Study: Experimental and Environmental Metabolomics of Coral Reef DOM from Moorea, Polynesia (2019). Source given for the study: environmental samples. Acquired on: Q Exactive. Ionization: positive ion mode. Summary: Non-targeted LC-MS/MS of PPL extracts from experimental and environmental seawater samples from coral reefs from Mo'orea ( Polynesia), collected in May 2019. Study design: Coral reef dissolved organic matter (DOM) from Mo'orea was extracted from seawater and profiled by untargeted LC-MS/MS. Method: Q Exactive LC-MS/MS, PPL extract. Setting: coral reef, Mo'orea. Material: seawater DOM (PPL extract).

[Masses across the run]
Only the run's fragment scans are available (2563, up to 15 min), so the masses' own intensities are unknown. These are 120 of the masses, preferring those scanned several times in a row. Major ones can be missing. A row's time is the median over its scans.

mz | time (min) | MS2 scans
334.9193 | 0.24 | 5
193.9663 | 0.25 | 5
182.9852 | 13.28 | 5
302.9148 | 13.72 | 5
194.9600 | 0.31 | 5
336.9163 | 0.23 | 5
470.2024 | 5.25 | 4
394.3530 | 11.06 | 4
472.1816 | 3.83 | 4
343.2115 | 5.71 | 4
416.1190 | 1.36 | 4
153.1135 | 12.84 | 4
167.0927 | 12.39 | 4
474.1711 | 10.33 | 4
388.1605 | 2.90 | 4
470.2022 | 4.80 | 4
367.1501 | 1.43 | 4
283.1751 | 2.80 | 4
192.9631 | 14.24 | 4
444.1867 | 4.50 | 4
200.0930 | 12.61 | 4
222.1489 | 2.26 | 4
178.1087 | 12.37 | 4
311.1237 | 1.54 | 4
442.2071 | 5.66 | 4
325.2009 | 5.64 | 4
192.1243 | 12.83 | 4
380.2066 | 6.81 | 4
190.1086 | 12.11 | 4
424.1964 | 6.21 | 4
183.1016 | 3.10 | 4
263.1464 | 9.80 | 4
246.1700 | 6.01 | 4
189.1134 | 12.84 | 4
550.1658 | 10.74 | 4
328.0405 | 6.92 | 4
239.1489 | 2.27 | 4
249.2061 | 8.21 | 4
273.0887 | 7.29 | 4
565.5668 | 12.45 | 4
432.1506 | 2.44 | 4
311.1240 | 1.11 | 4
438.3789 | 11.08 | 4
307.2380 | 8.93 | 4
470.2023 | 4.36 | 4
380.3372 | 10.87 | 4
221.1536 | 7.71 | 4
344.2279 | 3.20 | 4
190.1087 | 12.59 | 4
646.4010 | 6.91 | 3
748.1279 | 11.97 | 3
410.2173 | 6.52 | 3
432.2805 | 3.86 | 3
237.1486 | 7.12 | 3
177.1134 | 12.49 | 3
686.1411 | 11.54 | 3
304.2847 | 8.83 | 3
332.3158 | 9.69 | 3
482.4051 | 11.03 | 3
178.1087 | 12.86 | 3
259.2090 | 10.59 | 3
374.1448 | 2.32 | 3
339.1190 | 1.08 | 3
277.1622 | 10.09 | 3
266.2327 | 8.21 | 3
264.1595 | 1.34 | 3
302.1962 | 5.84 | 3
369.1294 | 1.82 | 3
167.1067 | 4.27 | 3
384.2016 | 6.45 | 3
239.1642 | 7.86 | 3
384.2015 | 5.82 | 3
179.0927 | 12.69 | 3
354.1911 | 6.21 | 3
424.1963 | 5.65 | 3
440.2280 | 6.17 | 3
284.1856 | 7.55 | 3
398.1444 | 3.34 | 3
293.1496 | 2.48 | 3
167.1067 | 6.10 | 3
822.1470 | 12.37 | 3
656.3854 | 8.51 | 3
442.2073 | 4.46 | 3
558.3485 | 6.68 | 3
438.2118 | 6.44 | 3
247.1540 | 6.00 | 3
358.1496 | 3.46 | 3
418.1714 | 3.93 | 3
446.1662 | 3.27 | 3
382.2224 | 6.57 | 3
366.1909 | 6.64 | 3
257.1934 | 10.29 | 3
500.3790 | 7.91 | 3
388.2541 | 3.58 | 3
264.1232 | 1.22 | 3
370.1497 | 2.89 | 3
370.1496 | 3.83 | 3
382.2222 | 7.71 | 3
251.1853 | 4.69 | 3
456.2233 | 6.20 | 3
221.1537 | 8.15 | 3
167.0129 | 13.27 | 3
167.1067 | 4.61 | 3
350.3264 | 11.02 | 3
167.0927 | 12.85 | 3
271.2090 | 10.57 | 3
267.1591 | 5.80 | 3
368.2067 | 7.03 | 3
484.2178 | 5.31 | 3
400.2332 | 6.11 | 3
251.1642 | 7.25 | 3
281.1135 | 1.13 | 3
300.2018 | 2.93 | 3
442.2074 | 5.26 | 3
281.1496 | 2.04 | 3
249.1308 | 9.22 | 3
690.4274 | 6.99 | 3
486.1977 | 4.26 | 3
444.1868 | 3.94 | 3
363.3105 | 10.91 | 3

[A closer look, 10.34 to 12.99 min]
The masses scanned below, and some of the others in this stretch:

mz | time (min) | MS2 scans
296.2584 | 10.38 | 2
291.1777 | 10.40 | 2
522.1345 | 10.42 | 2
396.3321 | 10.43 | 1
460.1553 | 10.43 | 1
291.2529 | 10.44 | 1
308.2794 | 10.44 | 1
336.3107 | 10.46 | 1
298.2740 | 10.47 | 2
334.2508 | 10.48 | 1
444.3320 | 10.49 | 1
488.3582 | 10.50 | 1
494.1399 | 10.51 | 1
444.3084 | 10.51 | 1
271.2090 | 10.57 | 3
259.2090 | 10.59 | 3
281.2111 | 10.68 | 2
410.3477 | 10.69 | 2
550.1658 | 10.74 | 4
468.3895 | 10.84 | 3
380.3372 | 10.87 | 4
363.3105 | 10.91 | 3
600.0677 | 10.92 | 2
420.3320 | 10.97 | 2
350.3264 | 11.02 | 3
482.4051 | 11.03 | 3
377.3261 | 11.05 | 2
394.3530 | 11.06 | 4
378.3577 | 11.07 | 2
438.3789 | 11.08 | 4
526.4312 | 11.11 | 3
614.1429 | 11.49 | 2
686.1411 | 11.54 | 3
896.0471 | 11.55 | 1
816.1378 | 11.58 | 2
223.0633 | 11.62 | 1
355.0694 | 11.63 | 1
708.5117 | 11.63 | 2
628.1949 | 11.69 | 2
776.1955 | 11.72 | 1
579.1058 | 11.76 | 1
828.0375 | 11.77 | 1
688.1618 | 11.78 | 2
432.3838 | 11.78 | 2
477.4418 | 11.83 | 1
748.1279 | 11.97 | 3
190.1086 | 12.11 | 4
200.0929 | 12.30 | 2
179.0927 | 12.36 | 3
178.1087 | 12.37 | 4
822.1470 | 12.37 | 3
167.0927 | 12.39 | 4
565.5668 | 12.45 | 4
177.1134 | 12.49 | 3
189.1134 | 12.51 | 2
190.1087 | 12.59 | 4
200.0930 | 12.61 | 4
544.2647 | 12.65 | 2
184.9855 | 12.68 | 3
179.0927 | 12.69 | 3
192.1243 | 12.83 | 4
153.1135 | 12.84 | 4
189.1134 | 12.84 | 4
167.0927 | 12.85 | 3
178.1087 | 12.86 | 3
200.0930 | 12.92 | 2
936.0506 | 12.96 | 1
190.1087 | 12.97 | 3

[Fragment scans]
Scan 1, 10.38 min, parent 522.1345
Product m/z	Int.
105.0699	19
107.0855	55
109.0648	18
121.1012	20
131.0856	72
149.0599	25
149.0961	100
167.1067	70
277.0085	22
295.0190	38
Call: Fragments with one fitting formula: 167.1067 C10H15O2+, 149.0961 C10H13O+, 131.0856 C10H11+, 121.1012 C9H13+, 109.0648 C7H9O+, 107.0855 C8H11+, 105.0699 C8H9+. Tentative formulas, best first: C18H30NNaO13P+, score 0.22.

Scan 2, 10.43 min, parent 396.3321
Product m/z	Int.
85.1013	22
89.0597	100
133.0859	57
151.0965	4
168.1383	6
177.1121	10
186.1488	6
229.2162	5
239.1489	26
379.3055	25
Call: [M+NH4]+ of C20H42O6; a weak lead is 2-[2-[2-[2-(2-decoxyethoxy)ethoxy]ethoxy]ethoxy]ethanol, CCCCCCCCCCOCCOCCOCCOCCOCCO or something close to it. Confidence 0.51. Class: Organooxygen compounds.
Fragment ions: 85.1013 C6H13+; 89.0597 C4H9O2+; 133.0859 C6H13O3+; 151.0965 C6H15O4+; 168.1383 C10H18NO+; 177.1121 C8H17O4+; 186.1488 C10H20NO2+; 239.1489 C10H23O6+ loss of C10H23N; 379.3055 C20H43O6+ loss of NH3

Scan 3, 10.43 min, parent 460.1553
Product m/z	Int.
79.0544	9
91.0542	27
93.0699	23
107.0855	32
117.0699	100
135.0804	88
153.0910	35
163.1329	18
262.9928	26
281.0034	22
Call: Fragments with one fitting formula: 163.1329 C8H19O3+, 153.0910 C9H13O2+, 135.0804 C9H11O+, 117.0699 C9H9+, 107.0855 C8H11+, 93.0699 C7H9+, 91.0542 C7H7+, 79.0544 C6H7+. Often a marker: 91.0542 (benzyl or tropylium); isomers are possible.

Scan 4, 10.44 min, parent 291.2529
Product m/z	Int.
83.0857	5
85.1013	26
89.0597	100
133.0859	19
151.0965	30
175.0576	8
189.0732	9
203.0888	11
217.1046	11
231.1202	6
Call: [M+H]+ of C16H34O4; a weak lead is 2-[2-(2-decoxyethoxy)ethoxy]ethanol, CCCCCCCCCCOCCOCCOCCO or something close to it. Confidence 0.55.
Fragment ions: 83.0857 C6H11+; 85.1013 C6H13+; 151.0965 C6H15O4+ loss of C10H20

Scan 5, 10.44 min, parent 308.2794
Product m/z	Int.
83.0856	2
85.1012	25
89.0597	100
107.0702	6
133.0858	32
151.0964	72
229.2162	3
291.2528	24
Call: Elutes with scan 4, and the two masses fit one molecule, C16H34O4, as [M+H]+ there and [M+NH4]+ here. [M+NH4]+ of C16H34O4; a weak lead is 2-[2-(2-decoxyethoxy)ethoxy]ethanol, CCCCCCCCCCOCCOCCOCCO or something close to it. Confidence 0.56. Class: Organooxygen compounds.
Fragment ions: 85.1012 C6H13+; 107.0702 C4H11O3+; 151.0964 C6H15O4+ loss of C10H23N; 291.2528 C16H35O4+ loss of NH3

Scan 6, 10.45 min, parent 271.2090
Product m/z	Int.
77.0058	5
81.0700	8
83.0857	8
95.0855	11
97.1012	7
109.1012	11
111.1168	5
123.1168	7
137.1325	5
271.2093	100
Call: C16H31OS+; most likely C16H30OS as [M+H]+. No structure assigned. Confidence 0.88.
Fragment ions: 77.0058 C2H5OS+ loss of C14H26; 81.0700 C6H9+ loss of C10H22OS; 83.0857 C6H11+ loss of C10H20OS; 95.0855 C7H11+ loss of C9H20OS; 97.1012 C7H13+ loss of C9H18OS; 109.1012 C8H13+ loss of C8H18OS; 111.1168 C8H15+ loss of C8H16OS; 123.1168 C9H15+ loss of C7H16OS; 137.1325 C10H17+ loss of C6H14OS; 271.2093 C16H31OS+ precursor

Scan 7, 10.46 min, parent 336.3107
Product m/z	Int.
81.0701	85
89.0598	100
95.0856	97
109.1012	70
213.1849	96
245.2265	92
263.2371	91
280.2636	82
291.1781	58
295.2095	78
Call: C18H42NO4+; most likely C18H38O4 as [M+NH4]+. No structure assigned. Confidence 0.76.
Fragment ions: 81.0701 C6H9+; 95.0856 C7H11+; 109.1012 C8H13+

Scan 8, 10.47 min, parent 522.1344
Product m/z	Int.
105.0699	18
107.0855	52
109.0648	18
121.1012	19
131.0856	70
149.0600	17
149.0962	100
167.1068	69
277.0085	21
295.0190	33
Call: Fragments with one fitting formula: 167.1068 C10H15O2+, 149.0962 C10H13O+, 131.0856 C10H11+, 121.1012 C9H13+, 109.0648 C7H9O+, 107.0855 C8H11+, 105.0699 C8H9+. Tentative formulas, best first: C18H30NNaO13P+, score 0.19.

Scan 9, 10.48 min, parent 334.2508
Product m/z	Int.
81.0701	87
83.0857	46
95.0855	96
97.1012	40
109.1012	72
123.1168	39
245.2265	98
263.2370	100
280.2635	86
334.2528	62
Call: Fragments with one fitting formula: 123.1168 C9H15+, 109.1012 C8H13+, 97.1012 C7H13+, 95.0855 C7H11+, 83.0857 C6H11+, 81.0701 C6H9+.

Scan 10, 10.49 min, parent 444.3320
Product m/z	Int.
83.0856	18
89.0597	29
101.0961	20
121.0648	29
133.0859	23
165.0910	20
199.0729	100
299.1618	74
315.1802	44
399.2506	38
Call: Ion formula C24H46NO6+; adduct and structure open. Much of the strong signal is not assigned to this ion.

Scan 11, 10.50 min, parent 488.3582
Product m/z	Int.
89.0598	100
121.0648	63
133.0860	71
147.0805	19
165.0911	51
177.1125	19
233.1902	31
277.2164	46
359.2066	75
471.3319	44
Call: [M+NH4]+ of C26H46O7; best candidate, uncertain: CC(C)(C)CC(C)(C)c1ccc(OCCOCCOCCOCCOCCOCCO)cc1. Confidence 0.52. Class: Benzene and substituted derivatives.
Candidates for C26H46O7 [M+NH4]+, with the chance of each: CC(C)(C)CC(C)(C)c1ccc(OCCOCCOCCOCCOCCOCCO)cc1 0.52; none of these 0.48
Fragment ions: 121.0648 C8H9O+; 147.0805 C10H11O+; 165.0911 C10H13O2+; 233.1902 C16H25O+; 359.2066 C18H31O7+ loss of C8H19N; 471.3319 C26H47O7+ loss of NH3

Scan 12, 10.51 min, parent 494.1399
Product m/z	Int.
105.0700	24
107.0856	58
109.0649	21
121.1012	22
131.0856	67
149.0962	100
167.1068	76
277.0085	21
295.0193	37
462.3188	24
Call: Fragments with one fitting formula: 167.1068 C10H15O2+, 149.0962 C10H13O+, 131.0856 C10H11+, 121.1012 C9H13+, 109.0649 C7H9O+, 107.0856 C8H11+, 105.0700 C8H9+. Tentative formulas, best first: C21H24N3O11+, score 0.08.

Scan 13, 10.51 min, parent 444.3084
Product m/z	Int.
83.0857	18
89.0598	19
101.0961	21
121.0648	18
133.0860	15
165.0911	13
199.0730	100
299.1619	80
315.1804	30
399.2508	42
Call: Tentative composition C20H47NO7P+. This scan alone may not settle the call. Confidence 0.83.
Fragment ions: 83.0857 C6H11+; 89.0598 C4H9O2+; 101.0961 C6H13O+; 121.0648 C8H9O+; 133.0860 C6H13O3+; 165.0911 C10H13O2+; 199.0730 C6H16O5P+; 299.1619 C12H28O6P+ loss of C8H19NO; 399.2508 C18H40O7P+ loss of C2H7N

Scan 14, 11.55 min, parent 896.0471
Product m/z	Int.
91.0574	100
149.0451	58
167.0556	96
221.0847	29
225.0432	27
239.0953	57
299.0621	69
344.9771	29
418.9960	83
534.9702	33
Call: Likely siloxane background ion. This scan alone may not settle the call. Confidence 0.93.

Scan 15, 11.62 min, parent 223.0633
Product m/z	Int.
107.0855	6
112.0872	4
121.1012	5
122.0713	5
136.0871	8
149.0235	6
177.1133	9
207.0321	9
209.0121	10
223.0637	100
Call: Fragments with one fitting formula: 136.0871 C7H10N3+, 122.0713 C6H8N3+, 107.0855 C8H11+.

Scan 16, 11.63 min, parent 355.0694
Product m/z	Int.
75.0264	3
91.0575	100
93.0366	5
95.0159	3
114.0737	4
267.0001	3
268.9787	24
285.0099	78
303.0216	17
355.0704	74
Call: Likely siloxane background ion. Confidence 0.95.

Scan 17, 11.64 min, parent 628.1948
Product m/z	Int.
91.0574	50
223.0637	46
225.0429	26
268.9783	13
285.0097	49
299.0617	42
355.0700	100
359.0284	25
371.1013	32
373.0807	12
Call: Likely siloxane background ion. Confidence 0.95.

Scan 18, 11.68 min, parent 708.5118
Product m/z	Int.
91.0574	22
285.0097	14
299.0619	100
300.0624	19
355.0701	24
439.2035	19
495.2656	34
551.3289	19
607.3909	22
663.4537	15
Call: Precursor loses C2H7N to 663.4537.

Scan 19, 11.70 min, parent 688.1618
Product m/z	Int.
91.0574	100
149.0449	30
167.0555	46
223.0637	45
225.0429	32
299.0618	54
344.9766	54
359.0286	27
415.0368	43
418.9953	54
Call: Likely siloxane background ion. Confidence 0.95.

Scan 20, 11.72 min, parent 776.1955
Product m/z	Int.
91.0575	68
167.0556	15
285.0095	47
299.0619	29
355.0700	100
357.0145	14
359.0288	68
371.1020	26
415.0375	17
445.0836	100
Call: Likely siloxane background ion. Confidence 0.95.

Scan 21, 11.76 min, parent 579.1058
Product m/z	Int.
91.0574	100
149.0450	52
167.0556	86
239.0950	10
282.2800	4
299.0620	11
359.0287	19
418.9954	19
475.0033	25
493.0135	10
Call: Likely siloxane background ion. Confidence 0.95.

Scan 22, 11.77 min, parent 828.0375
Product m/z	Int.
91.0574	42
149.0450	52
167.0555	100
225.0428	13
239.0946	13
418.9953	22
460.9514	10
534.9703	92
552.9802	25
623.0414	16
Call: Likely siloxane background ion. Confidence 0.95.

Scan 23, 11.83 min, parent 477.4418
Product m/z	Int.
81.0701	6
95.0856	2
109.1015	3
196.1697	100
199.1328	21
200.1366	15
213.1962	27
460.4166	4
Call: Ion formula C30H57N2O2+; adduct and structure open. This scan alone may not settle the call. Confidence 0.94.
Fragment ions: 81.0701 C6H9+; 196.1697 C12H22NO+; 213.1962 C12H25N2O+

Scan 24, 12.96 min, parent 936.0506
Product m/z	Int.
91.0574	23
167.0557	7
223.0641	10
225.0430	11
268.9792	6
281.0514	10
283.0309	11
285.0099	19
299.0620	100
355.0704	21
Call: Likely siloxane background ion. Confidence 0.95.

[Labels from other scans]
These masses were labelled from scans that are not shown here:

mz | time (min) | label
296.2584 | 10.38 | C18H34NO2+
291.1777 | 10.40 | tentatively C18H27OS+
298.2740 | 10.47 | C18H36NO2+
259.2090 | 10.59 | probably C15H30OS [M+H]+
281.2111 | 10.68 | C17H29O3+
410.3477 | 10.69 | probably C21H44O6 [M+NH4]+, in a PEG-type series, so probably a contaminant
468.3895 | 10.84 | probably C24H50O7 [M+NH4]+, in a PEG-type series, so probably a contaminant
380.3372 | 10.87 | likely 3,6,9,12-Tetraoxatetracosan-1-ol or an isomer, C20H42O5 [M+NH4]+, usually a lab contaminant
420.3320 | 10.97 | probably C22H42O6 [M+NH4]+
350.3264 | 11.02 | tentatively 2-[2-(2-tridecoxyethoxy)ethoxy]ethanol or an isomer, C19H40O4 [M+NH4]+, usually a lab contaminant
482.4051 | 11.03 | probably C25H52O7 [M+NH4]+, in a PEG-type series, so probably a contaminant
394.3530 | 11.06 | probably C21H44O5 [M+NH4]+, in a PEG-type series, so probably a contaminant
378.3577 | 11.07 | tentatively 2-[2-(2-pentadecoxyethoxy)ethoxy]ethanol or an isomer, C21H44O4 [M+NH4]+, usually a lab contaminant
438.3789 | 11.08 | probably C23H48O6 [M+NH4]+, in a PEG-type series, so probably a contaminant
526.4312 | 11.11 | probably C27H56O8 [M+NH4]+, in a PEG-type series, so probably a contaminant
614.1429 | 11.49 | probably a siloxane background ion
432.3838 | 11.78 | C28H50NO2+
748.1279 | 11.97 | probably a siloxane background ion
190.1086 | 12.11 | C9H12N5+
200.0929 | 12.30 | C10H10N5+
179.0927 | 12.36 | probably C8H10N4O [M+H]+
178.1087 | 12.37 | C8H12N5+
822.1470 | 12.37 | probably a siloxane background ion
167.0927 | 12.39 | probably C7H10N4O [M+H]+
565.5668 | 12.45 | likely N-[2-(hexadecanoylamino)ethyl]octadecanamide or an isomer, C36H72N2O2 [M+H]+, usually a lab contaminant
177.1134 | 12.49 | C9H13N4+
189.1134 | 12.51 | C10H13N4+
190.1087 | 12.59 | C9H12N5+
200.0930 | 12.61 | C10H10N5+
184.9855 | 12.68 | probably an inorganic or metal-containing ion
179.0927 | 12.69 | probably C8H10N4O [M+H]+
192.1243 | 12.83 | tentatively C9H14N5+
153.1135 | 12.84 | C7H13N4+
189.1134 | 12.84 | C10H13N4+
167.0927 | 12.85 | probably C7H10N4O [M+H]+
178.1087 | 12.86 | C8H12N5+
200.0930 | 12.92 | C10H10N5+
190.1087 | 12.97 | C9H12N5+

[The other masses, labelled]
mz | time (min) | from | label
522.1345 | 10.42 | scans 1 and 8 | not assigned
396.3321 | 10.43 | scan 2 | tentatively 2-[2-[2-[2-(2-decoxyethoxy)ethoxy]ethoxy]ethoxy]ethanol or an isomer, C20H42O6 [M+NH4]+, usually a lab contaminant
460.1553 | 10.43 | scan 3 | not assigned
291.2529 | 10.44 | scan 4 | tentatively 2-[2-(2-decoxyethoxy)ethoxy]ethanol or an isomer, C16H34O4 [M+H]+, usually a lab contaminant
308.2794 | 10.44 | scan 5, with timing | probably [M+NH4]+ of the molecule that gives 291.2529 (tentatively 2-[2-(2-decoxyethoxy)ethoxy]ethanol or an isomer), usually a lab contaminant
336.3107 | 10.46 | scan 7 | probably C18H38O4 [M+NH4]+, in a PEG-type series, so probably a contaminant
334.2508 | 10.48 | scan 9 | not assigned
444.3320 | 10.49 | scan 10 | probably C24H46NO6+ (the spectrum may be mixed)
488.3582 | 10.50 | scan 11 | tentatively CC(C)(C)CC(C)(C)c1ccc(OCCOCCOCCOCCOCCOCCO)cc1, C26H46O7 [M+NH4]+, usually a lab contaminant
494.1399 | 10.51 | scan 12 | not assigned
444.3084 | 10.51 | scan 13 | tentatively C20H47NO7P+
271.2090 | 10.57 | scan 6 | probably C16H30OS [M+H]+
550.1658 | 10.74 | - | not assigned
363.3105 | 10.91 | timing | probably [M+H]+ of the molecule that gives 380.3372 (likely 3,6,9,12-Tetraoxatetracosan-1-ol or an isomer), usually a lab contaminant
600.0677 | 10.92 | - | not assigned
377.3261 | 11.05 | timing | probably [M+H]+ of the molecule that gives 394.3530 (C21H44O5), in a PEG-type series, so probably a contaminant
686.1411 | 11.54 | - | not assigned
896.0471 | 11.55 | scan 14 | probably a siloxane background ion
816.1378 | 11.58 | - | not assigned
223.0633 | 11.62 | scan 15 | not assigned
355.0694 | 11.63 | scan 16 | probably a siloxane background ion
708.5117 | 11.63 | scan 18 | not assigned
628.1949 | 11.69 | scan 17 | probably a siloxane background ion
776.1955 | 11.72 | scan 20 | probably a siloxane background ion
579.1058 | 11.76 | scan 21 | probably a siloxane background ion
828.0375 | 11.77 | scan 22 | probably a siloxane background ion
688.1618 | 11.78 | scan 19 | probably a siloxane background ion
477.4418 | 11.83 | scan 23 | probably C30H57N2O2+
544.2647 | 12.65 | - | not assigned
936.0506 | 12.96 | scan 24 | probably a siloxane background ion

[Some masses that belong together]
- At 10.44 min, 2 masses probably come from one molecule, tentatively 2-[2-(2-decoxyethoxy)ethoxy]ethanol or an isomer (C16H34O4), usually a lab contaminant: 291.2529 [M+H]+ and 308.2794 [M+NH4]+.
- At 10.87 min, 2 masses probably come from one molecule, likely 3,6,9,12-Tetraoxatetracosan-1-ol or an isomer (C20H42O5), usually a lab contaminant: 380.3372 [M+NH4]+ and 363.3105 [M+H]+.
- At 11.06 min, 2 masses probably come from one molecule, C21H44O5, in a PEG-type series, so probably a contaminant: 394.3530 [M+NH4]+ and 377.3261 [M+H]+.